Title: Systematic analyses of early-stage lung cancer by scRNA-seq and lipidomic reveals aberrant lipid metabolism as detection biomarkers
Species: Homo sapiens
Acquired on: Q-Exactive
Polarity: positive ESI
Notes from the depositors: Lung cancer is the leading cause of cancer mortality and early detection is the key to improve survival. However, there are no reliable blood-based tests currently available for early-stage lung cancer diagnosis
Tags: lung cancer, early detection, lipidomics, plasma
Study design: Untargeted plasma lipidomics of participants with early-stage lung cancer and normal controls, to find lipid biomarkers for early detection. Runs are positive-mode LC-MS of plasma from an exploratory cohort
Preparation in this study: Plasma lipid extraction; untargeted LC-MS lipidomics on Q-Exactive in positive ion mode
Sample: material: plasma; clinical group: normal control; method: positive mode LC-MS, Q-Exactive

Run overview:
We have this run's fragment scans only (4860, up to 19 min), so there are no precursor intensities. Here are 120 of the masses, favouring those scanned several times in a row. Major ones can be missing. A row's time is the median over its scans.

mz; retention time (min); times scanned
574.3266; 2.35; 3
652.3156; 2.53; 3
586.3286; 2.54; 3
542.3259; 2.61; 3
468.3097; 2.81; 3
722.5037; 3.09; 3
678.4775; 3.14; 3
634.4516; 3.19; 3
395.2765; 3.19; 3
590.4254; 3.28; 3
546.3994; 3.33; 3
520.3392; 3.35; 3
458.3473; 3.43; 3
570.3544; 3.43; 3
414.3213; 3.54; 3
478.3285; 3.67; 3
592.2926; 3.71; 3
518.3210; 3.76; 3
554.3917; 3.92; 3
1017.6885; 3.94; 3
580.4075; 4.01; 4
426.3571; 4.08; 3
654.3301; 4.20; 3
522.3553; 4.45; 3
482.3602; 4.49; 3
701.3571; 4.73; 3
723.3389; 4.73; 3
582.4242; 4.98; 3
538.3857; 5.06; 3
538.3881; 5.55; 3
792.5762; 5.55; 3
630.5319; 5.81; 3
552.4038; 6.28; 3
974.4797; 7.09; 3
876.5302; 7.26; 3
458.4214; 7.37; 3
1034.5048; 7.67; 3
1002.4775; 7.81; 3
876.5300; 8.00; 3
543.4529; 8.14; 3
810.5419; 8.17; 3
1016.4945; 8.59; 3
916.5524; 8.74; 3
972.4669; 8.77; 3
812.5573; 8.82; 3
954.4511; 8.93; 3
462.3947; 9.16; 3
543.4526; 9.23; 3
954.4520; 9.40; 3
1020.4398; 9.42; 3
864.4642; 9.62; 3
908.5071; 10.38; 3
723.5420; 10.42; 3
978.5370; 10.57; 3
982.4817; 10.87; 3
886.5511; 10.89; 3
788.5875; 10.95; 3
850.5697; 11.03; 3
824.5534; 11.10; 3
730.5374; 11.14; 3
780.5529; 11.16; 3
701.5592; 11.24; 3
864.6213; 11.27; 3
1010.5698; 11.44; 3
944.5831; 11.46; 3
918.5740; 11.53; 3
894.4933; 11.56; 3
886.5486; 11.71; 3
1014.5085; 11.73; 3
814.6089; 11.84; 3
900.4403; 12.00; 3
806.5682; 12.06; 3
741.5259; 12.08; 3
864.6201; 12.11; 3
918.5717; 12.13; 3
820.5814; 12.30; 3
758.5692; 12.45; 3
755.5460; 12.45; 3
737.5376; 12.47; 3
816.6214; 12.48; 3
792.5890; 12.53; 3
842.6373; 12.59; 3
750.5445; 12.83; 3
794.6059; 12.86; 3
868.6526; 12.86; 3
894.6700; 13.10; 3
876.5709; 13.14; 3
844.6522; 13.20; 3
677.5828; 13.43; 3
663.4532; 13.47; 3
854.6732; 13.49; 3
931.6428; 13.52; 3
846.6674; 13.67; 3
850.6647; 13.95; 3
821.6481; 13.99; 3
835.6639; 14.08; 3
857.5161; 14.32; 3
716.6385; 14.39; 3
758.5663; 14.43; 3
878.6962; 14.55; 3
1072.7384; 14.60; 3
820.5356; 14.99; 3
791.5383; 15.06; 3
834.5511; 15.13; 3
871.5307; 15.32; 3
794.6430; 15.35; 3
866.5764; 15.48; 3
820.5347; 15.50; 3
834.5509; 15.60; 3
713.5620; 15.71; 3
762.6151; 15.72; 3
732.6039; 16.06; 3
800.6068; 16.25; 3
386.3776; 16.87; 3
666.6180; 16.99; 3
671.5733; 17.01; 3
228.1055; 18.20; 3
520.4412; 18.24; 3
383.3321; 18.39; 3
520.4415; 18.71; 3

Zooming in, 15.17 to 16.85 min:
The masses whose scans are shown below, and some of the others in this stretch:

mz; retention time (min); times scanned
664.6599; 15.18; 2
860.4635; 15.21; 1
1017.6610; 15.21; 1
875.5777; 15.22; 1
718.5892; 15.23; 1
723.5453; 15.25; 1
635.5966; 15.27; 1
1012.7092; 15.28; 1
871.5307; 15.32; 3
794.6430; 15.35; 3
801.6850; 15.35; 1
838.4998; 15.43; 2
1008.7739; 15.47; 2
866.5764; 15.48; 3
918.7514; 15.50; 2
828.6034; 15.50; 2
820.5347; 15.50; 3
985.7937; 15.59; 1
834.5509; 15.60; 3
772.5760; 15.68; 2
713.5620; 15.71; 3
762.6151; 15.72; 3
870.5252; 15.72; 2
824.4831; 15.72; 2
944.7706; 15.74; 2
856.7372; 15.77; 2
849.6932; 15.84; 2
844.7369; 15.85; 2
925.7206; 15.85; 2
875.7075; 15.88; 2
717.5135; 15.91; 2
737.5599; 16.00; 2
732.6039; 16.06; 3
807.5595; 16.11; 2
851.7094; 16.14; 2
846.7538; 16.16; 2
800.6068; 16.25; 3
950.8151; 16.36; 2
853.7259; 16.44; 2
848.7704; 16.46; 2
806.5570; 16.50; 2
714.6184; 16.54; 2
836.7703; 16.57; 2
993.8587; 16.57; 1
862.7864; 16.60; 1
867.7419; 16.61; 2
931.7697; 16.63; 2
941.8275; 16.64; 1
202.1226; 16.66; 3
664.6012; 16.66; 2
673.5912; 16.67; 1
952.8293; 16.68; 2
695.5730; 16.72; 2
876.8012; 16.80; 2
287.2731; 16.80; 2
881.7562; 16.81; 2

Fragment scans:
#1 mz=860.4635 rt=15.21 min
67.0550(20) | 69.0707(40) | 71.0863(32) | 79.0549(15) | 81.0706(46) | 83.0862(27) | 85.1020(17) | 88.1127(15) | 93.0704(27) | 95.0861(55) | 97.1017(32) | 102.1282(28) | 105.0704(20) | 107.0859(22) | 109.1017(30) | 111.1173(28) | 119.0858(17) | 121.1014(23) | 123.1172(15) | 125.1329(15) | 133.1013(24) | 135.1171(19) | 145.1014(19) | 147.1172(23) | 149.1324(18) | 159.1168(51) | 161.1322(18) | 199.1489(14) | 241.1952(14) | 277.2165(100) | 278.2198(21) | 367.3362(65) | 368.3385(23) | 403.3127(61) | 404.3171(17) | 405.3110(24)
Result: By mass alone: 125.1329 C9H17+, 123.1172 C9H15+, 111.1173 C8H15+, 109.1017 C8H13+, 107.0859 C8H11+, 105.0704 C8H9+, 102.1282 C6H16N+, 97.1017 C7H13+, 95.0861 C7H11+, 93.0704 C7H9+, 88.1127 C5H14N+, 85.1020 C6H13+, 83.0862 C6H11+, 81.0706 C6H9+, 79.0549 C6H7+, 71.0863 C5H11+, 69.0707 C5H9+, 67.0550 C5H7+.

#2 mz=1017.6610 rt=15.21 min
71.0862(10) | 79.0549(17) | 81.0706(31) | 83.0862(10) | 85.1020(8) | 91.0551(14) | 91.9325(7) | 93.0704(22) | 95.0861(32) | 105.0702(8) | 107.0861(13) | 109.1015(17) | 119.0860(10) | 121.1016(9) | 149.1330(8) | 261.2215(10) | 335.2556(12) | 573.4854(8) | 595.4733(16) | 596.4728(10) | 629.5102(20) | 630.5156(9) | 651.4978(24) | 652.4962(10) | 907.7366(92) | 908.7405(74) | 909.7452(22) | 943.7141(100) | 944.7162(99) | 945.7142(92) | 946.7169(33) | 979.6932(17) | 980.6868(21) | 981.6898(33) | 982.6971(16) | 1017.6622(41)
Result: Losses from the precursor: HCl to 981.6898. By mass alone: 149.1330 C11H17+, 121.1016 C9H13+, 119.0860 C9H11+, 107.0861 C8H11+, 105.0702 C8H9+, 95.0861 C7H11+, 93.0704 C7H9+, 91.0551 C7H7+, 85.1020 C6H13+, 83.0862 C6H11+, 81.0706 C6H9+, 79.0549 C6H7+, 71.0862 C5H11+.

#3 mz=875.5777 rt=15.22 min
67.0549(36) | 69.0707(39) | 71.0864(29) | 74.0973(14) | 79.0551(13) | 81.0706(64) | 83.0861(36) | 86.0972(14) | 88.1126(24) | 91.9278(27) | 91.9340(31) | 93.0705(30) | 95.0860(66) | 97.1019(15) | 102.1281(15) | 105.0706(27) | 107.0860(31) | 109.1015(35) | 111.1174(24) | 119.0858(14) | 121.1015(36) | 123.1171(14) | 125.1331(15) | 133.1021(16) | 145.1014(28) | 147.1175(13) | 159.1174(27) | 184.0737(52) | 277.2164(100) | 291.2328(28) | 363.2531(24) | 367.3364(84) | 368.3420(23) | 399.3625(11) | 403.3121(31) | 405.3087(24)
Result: By mass alone: 147.1175 C11H15+, 133.1021 C10H13+, 125.1331 C9H17+, 111.1174 C8H15+, 107.0860 C8H11+, 105.0706 C8H9+, 102.1281 C6H16N+, 97.1019 C7H13+, 95.0860 C7H11+, 93.0705 C7H9+, 88.1126 C5H14N+, 86.0972 C5H12N+, 83.0861 C6H11+, 81.0706 C6H9+, 79.0551 C6H7+, 74.0973 C4H12N+, 71.0864 C5H11+, 69.0707 C5H9+, 67.0549 C5H7+.

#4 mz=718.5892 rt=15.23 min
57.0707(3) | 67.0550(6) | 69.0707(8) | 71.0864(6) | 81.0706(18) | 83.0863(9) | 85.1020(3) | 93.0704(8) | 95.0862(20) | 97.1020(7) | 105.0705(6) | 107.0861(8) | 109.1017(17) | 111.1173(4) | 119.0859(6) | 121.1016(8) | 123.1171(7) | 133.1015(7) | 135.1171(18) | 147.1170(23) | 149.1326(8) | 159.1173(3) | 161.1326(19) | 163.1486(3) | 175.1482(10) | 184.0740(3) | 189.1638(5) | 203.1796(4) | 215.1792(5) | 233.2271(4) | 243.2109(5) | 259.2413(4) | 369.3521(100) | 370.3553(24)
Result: By mass alone: 121.1016 C9H13+, 109.1017 C8H13+, 107.0861 C8H11+, 105.0705 C8H9+, 97.1020 C7H13+, 95.0862 C7H11+, 93.0704 C7H9+, 83.0863 C6H11+, 81.0706 C6H9+, 71.0864 C5H11+, 69.0707 C5H9+, 67.0550 C5H7+.

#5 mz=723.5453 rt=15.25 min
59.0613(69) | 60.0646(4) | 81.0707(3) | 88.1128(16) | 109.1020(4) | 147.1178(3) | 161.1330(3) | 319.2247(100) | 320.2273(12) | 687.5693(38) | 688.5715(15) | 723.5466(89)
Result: Losses from the precursor: HCl to 687.5693. By mass alone: 88.1128 C5H14N+, 59.0613 C2H7N2+.

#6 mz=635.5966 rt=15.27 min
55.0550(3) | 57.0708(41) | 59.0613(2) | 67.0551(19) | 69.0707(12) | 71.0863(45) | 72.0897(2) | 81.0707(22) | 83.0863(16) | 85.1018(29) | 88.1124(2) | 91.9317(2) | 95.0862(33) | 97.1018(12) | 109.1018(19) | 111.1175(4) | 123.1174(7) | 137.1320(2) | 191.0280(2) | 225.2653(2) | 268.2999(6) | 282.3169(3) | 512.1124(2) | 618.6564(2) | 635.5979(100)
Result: Best ion formula, uncertain: C41H79O4+.
Peak formulas, by exact mass:
55.0550 C4H7+
57.0708 C4H9+
67.0551 C5H7+
69.0707 C5H9+
71.0863 C5H11+
81.0707 C6H9+
83.0863 C6H11+
85.1018 C6H13+
95.0862 C7H11+
97.1018 C7H13+
109.1018 C8H13+
111.1175 C8H15+
123.1174 C9H15+
635.5979 precursor

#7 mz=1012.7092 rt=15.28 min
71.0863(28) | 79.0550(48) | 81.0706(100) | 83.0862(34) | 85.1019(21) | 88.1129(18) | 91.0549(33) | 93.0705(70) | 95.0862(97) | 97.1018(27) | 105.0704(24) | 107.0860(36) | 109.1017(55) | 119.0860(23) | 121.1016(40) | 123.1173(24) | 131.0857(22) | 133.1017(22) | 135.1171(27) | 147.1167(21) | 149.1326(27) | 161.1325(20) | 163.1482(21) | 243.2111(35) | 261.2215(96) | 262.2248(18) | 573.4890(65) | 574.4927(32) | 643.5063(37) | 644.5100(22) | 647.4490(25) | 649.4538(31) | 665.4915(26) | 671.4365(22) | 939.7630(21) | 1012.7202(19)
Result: By mass alone: 133.1017 C10H13+, 123.1173 C9H15+, 119.0860 C9H11+, 109.1017 C8H13+, 107.0860 C8H11+, 105.0704 C8H9+, 97.1018 C7H13+, 95.0862 C7H11+, 93.0705 C7H9+, 91.0549 C7H7+, 88.1129 C5H14N+, 85.1019 C6H13+, 83.0862 C6H11+, 81.0706 C6H9+, 79.0550 C6H7+, 71.0863 C5H11+. Often a marker: 91.0549 (benzyl or tropylium); isomers are possible.

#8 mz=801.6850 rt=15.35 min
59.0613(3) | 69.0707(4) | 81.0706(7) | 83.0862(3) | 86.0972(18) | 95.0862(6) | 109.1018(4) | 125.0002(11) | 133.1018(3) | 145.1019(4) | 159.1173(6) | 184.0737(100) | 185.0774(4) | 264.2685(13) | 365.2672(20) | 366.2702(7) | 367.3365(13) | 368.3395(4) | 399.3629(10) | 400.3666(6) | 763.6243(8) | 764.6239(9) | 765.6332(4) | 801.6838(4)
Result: sphingomyelin; SM 41:1;O2; C46H93N2O6P; [M+H]+.
Peak formulas, by exact mass:
81.0706 C6H9+
86.0972 C5H12N+
95.0862 C7H11+
145.1019 C11H13+
159.1173 C12H15+
264.2685 C18H34N+
801.6838 precursor

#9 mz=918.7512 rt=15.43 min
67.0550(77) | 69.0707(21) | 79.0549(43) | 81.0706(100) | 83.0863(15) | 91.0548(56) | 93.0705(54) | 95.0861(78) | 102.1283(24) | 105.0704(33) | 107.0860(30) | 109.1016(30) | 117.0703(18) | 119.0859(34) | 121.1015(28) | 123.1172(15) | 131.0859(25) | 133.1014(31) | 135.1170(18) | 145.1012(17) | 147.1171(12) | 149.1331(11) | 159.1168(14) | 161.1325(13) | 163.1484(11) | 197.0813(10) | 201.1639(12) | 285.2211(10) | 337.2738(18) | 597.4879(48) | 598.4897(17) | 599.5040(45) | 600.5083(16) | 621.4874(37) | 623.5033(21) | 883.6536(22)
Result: Ion formula C59H100NO6+; adduct and structure open.
Peak formulas, by exact mass:
67.0550 C5H7+
69.0707 C5H9+
79.0549 C6H7+
81.0706 C6H9+
83.0863 C6H11+
91.0548 C7H7+
93.0705 C7H9+
95.0861 C7H11+
105.0704 C8H9+
107.0860 C8H11+
109.1016 C8H13+
117.0703 C9H9+
119.0859 C9H11+
121.1015 C9H13+
123.1172 C9H15+
131.0859 C10H11+
133.1014 C10H13+
135.1170 C10H15+
145.1012 C11H13+
147.1171 C11H15+
149.1331 C11H17+
159.1168 C12H15+
161.1325 C12H17+
163.1484 C12H19+
197.0813 C10H13O4+
201.1639 C15H21+
285.2211 C20H29O+
337.2738 C21H37O3+
597.4879 C39H65O4+
599.5040 C39H67O4+
621.4874 C41H65O4+
623.5033 C41H67O4+

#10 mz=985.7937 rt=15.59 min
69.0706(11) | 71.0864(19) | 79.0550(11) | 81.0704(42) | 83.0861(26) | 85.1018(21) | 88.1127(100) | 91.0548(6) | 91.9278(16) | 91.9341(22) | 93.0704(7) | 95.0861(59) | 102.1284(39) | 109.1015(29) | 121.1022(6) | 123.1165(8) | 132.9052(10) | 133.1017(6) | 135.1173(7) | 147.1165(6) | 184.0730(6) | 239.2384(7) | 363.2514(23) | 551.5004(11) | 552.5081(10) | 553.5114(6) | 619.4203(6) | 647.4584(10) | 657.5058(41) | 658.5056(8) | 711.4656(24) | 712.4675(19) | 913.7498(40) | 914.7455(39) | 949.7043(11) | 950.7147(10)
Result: Ion formula C63H105N2O6+; adduct and structure open. Another ion of the same compound would help confirm this.
Peak formulas, by exact mass:
69.0706 C5H9+
71.0864 C5H11+
79.0550 C6H7+
81.0704 C6H9+
83.0861 C6H11+
85.1018 C6H13+
88.1127 C5H14N+
91.0548 C7H7+
93.0704 C7H9+
95.0861 C7H11+
102.1284 C6H16N+
109.1015 C8H13+
121.1022 C9H13+
123.1165 C9H15+
133.1017 C10H13+
135.1173 C10H15+
147.1165 C11H15+
239.2384 C16H31O+
551.5004 C37H63N2O+
553.5114 C37H65N2O+
658.5056 C40H68NO6+
913.7498 C59H97N2O5+
914.7455 C63H96NO3+

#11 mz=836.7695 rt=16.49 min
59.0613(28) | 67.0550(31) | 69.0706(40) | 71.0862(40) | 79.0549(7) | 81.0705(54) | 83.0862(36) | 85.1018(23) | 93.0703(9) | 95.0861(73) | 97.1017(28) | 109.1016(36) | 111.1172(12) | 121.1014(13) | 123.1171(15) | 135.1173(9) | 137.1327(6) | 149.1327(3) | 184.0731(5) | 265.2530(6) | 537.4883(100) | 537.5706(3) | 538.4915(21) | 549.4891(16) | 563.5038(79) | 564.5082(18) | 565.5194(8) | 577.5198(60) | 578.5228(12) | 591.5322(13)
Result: [M+NH4]+ of TG 49:1, C52H98O6 (rule-based lipid annotation). Sum composition; the individual chains are not resolved.
Peak formulas, by exact mass:
67.0550 C5H7+
69.0706 C5H9+
71.0862 C5H11+
79.0549 C6H7+
81.0705 C6H9+
83.0862 C6H11+
85.1018 C6H13+
93.0703 C7H9+
95.0861 C7H11+
97.1017 C7H13+
109.1016 C8H13+
111.1172 C8H15+
121.1014 C9H13+
123.1171 C9H15+
135.1173 C10H15+
137.1327 C10H17+
265.2530 C18H33O+
537.4883 C34H65O4+
549.4891 C35H65O4+
563.5038 C36H67O4+
565.5194 C36H69O4+
577.5198 C37H69O4+
591.5322 C38H71O4+

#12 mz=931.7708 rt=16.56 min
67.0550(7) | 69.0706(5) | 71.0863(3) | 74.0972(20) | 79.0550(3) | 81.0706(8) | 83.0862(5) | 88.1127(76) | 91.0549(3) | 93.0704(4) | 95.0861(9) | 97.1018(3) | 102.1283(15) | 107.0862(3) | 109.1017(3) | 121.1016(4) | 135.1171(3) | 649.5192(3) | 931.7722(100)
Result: Ion formula C59H104NaO6+; adduct and structure open. Another ion of the same compound would help confirm this. Much of the strong signal is not assigned to this ion.

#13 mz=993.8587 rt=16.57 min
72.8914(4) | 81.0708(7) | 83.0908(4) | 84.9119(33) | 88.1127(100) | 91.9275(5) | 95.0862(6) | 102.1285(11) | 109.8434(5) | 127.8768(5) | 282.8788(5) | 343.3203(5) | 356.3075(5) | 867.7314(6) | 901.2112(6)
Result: Ion formula C63H113N2O6+; adduct and structure open. Another ion of the same compound would help confirm this.
Peak formulas, by exact mass:
81.0708 C6H9+
88.1127 C5H14N+
95.0862 C7H11+
102.1285 C6H16N+
343.3203 C21H43O3+

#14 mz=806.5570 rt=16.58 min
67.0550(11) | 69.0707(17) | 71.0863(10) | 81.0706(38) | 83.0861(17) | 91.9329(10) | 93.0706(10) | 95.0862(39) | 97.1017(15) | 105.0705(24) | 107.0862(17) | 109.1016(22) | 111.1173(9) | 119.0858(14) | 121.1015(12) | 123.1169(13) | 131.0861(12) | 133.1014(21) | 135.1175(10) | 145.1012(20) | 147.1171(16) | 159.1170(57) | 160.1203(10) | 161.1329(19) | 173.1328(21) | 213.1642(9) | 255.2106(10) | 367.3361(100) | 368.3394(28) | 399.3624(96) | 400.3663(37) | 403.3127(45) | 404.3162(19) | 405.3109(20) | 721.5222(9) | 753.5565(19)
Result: By mass alone: 135.1175 C10H15+, 131.0861 C10H11+, 111.1173 C8H15+, 109.1016 C8H13+, 107.0862 C8H11+, 105.0705 C8H9+, 97.1017 C7H13+, 95.0862 C7H11+, 93.0706 C7H9+, 83.0861 C6H11+, 81.0706 C6H9+, 71.0863 C5H11+, 69.0707 C5H9+, 67.0550 C5H7+.

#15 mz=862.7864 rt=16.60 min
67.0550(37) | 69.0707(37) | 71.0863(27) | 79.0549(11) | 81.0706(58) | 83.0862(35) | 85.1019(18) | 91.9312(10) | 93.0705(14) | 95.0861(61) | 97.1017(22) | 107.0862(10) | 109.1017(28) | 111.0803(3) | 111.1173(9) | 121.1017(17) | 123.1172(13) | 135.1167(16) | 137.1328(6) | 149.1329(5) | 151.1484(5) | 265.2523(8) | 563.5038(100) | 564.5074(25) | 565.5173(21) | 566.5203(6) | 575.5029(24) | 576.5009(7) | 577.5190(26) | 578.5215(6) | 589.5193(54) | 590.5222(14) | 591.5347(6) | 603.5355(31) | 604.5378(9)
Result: triacylglycerol; TG 51:2; C54H100O6; [M+NH4]+.
Peak formulas, by exact mass:
67.0550 C5H7+
69.0707 C5H9+
71.0863 C5H11+
79.0549 C6H7+
81.0706 C6H9+
83.0862 C6H11+
85.1019 C6H13+
93.0705 C7H9+
95.0861 C7H11+
97.1017 C7H13+
107.0862 C8H11+
109.1017 C8H13+
111.1173 C8H15+
121.1017 C9H13+
123.1172 C9H15+
135.1167 C10H15+
137.1328 C10H17+
149.1329 C11H17+
151.1484 C11H19+
265.2523 C18H33O+
563.5038 C36H67O4+
565.5173 C36H69O4+
575.5029 C37H67O4+
576.5009 C36H66NO4+
577.5190 C37H69O4+
589.5193 C38H69O4+
591.5347 C38H71O4+
603.5355 C39H71O4+

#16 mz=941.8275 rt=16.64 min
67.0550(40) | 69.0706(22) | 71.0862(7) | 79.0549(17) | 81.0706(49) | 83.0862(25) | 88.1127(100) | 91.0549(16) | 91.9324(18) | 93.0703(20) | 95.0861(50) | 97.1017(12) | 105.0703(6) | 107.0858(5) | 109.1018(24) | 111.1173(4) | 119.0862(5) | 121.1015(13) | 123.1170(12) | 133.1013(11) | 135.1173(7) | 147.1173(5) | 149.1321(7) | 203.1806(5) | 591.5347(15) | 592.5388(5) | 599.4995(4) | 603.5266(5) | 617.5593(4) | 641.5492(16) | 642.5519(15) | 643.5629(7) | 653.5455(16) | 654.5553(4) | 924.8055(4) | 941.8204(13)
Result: Ion formula C59H109N2O6+; adduct and structure open. Another ion of the same compound would help confirm this.
Peak formulas, by exact mass:
67.0550 C5H7+
69.0706 C5H9+
71.0862 C5H11+
79.0549 C6H7+
81.0706 C6H9+
83.0862 C6H11+
88.1127 C5H14N+
91.0549 C7H7+
93.0703 C7H9+
95.0861 C7H11+
97.1017 C7H13+
105.0703 C8H9+
107.0858 C8H11+
109.1018 C8H13+
119.0862 C9H11+
121.1015 C9H13+
123.1170 C9H15+
133.1013 C10H13+
135.1173 C10H15+
147.1173 C11H15+
149.1321 C11H17+
203.1806 C15H23+
599.4995 C34H67N2O6+
617.5593 C39H73N2O3+
642.5519 C41H72NO4+
653.5455 C38H73N2O6+
924.8055 C59H106NO6+

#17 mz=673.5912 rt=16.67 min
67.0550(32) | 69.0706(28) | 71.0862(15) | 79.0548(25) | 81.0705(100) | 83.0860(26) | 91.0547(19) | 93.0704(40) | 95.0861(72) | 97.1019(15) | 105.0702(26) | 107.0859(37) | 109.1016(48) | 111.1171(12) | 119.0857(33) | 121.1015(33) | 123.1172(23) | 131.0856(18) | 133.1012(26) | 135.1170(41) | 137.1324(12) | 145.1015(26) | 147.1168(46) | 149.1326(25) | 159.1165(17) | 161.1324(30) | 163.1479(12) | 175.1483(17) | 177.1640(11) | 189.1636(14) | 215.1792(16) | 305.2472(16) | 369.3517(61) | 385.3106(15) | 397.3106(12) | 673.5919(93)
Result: Likely the lipid CE 20:4 (C47H76O2, [M+H]+).
Peak formulas, by exact mass:
67.0550 C5H7+
69.0706 C5H9+
71.0862 C5H11+
79.0548 C6H7+
81.0705 C6H9+
83.0860 C6H11+
91.0547 C7H7+
93.0704 C7H9+
95.0861 C7H11+
97.1019 C7H13+
105.0702 C8H9+
107.0859 C8H11+
109.1016 C8H13+
111.1171 C8H15+
119.0857 C9H11+
121.1015 C9H13+
123.1172 C9H15+
131.0856 C10H11+
133.1012 C10H13+
135.1170 C10H15+
137.1324 C10H17+
145.1015 C11H13+
147.1168 C11H15+
149.1326 C11H17+
159.1165 C12H15+
161.1324 C12H17+
163.1479 C12H19+
175.1483 C13H19+
177.1640 C13H21+
189.1636 C14H21+
215.1792 C16H23+
305.2472 C20H33O2+
369.3517 C27H45+
385.3106 C26H41O2+
397.3106 C27H41O2+
673.5919 precursor

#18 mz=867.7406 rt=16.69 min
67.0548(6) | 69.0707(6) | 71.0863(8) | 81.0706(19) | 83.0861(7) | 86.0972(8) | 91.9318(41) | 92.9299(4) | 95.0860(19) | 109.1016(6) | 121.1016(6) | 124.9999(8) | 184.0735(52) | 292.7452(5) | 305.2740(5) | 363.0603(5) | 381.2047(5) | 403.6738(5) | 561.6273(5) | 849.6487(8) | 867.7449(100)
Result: Appears at about the same time as scan 15, and the two masses fit one molecule, C54H100O6, as [M+NH4]+ there and [M+Na]+ here. From this scan alone: By mass alone: 121.1016 C9H13+, 109.1016 C8H13+, 95.0860 C7H11+, 86.0972 C5H12N+, 83.0861 C6H11+, 81.0706 C6H9+, 71.0863 C5H11+, 69.0707 C5H9+, 67.0548 C5H7+.

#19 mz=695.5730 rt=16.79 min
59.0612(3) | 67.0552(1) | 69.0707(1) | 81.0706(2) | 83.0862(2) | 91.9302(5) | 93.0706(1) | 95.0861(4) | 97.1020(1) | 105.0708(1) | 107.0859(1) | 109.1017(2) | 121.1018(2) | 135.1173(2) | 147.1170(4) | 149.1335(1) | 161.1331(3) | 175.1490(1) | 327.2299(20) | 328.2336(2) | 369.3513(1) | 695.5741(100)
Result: Comes out with scan 17, and the two masses fit one molecule, C47H76O2, as [M+H]+ there and [M+Na]+ here. A weak lead: CE 20:4, C47H76O2, [M+Na]+. A better scan would help confirm this.
Peak formulas, by exact mass:
69.0707 C5H9+
81.0706 C6H9+
83.0862 C6H11+
93.0706 C7H9+
95.0861 C7H11+
105.0708 C8H9+
107.0859 C8H11+
109.1017 C8H13+
121.1018 C9H13+
135.1173 C10H15+
147.1170 C11H15+
161.1331 C12H17+
327.2299 C20H32NaO2+
695.5741 precursor

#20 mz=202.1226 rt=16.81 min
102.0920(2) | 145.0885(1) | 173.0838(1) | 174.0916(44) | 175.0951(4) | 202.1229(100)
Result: [M+H]+ of C13H15NO; best candidate, uncertain: 6-ethoxy-2,4-dimethylquinoline, CCOc1ccc2nc(C)cc(C)c2c1.
Structure candidates for C13H15NO [M+H]+, most likely first:
6-ethoxy-2,4-dimethylquinoline, CCOc1ccc2nc(C)cc(C)c2c1, p=0.66
none of these, p=0.34
Peak formulas, by exact mass:
174.0916 C11H12NO+
202.1229 precursor

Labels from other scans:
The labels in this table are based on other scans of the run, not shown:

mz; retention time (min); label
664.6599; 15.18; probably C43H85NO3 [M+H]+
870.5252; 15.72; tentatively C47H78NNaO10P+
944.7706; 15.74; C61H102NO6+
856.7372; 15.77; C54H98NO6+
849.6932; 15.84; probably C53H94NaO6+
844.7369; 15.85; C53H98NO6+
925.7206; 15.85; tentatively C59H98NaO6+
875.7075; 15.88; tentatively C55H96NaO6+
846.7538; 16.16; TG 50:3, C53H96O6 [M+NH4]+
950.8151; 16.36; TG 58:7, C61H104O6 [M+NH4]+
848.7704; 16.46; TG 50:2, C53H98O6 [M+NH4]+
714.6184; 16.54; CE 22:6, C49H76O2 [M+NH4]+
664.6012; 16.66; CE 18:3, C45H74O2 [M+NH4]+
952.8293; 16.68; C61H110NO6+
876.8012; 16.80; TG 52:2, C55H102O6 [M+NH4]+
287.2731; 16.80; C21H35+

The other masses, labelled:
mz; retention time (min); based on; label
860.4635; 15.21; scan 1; not assigned
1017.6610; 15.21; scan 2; not assigned
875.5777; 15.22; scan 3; not assigned
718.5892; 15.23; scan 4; not assigned
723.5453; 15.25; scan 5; not assigned
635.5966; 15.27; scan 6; tentatively C41H79O4+
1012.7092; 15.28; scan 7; not assigned
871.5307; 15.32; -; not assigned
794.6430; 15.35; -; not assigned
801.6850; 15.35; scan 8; SM 41:1;O2, C46H93N2O6P [M+H]+
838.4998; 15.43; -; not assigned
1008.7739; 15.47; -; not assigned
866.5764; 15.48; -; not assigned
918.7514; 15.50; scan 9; C59H100NO6+
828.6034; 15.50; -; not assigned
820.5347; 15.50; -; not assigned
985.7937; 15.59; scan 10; probably C63H105N2O6+
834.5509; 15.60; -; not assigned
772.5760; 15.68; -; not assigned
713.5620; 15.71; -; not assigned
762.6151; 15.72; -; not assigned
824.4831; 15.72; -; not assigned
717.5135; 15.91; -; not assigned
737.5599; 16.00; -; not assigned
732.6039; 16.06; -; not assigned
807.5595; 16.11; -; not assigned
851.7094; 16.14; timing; probably [M+Na]+ of the molecule that gives 846.7538 (TG 50:3)
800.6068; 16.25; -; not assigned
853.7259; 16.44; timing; probably [M+Na]+ of the molecule that gives 848.7704 (TG 50:2)
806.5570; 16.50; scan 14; not assigned
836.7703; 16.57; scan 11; TG 49:1, C52H98O6 [M+NH4]+
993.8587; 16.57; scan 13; probably C63H113N2O6+
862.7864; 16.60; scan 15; TG 51:2, C54H100O6 [M+NH4]+
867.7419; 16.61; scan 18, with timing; probably [M+Na]+ of the molecule that gives 862.7864 (TG 51:2)
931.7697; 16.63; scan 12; probably C59H104NaO6+ (the spectrum may be mixed)
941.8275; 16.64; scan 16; probably C59H109N2O6+
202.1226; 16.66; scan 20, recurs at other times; tentatively 6-ethoxy-2,4-dimethylquinoline, C13H15NO [M+H]+ (perhaps background, or a peak's tail)
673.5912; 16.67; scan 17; likely CE 20:4, C47H76O2 [M+H]+
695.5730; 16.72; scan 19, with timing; probably [M+Na]+ of the molecule that gives 673.5912 (likely CE 20:4)
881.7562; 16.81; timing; probably [M+Na]+ of the molecule that gives 876.8012 (TG 52:2)

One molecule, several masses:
- At 16.16 min, 2 masses probably come from one molecule, TG 50:3 (C53H96O6): 846.7538 [M+NH4]+ and 851.7094 [M+Na]+.
- At 16.46 min, 2 masses probably come from one molecule, TG 50:2 (C53H98O6): 848.7704 [M+NH4]+ and 853.7259 [M+Na]+.
- At 16.60 min, 2 masses probably come from one molecule, TG 51:2 (C54H100O6): 862.7864 [M+NH4]+ and 867.7419 [M+Na]+.
- At 16.67 min, 2 masses probably come from one molecule, likely CE 20:4 (C47H76O2): 673.5912 [M+H]+ and 695.5730 [M+Na]+.
- At 16.80 min, 2 masses probably come from one molecule, TG 52:2 (C55H102O6): 876.8012 [M+NH4]+ and 881.7562 [M+Na]+.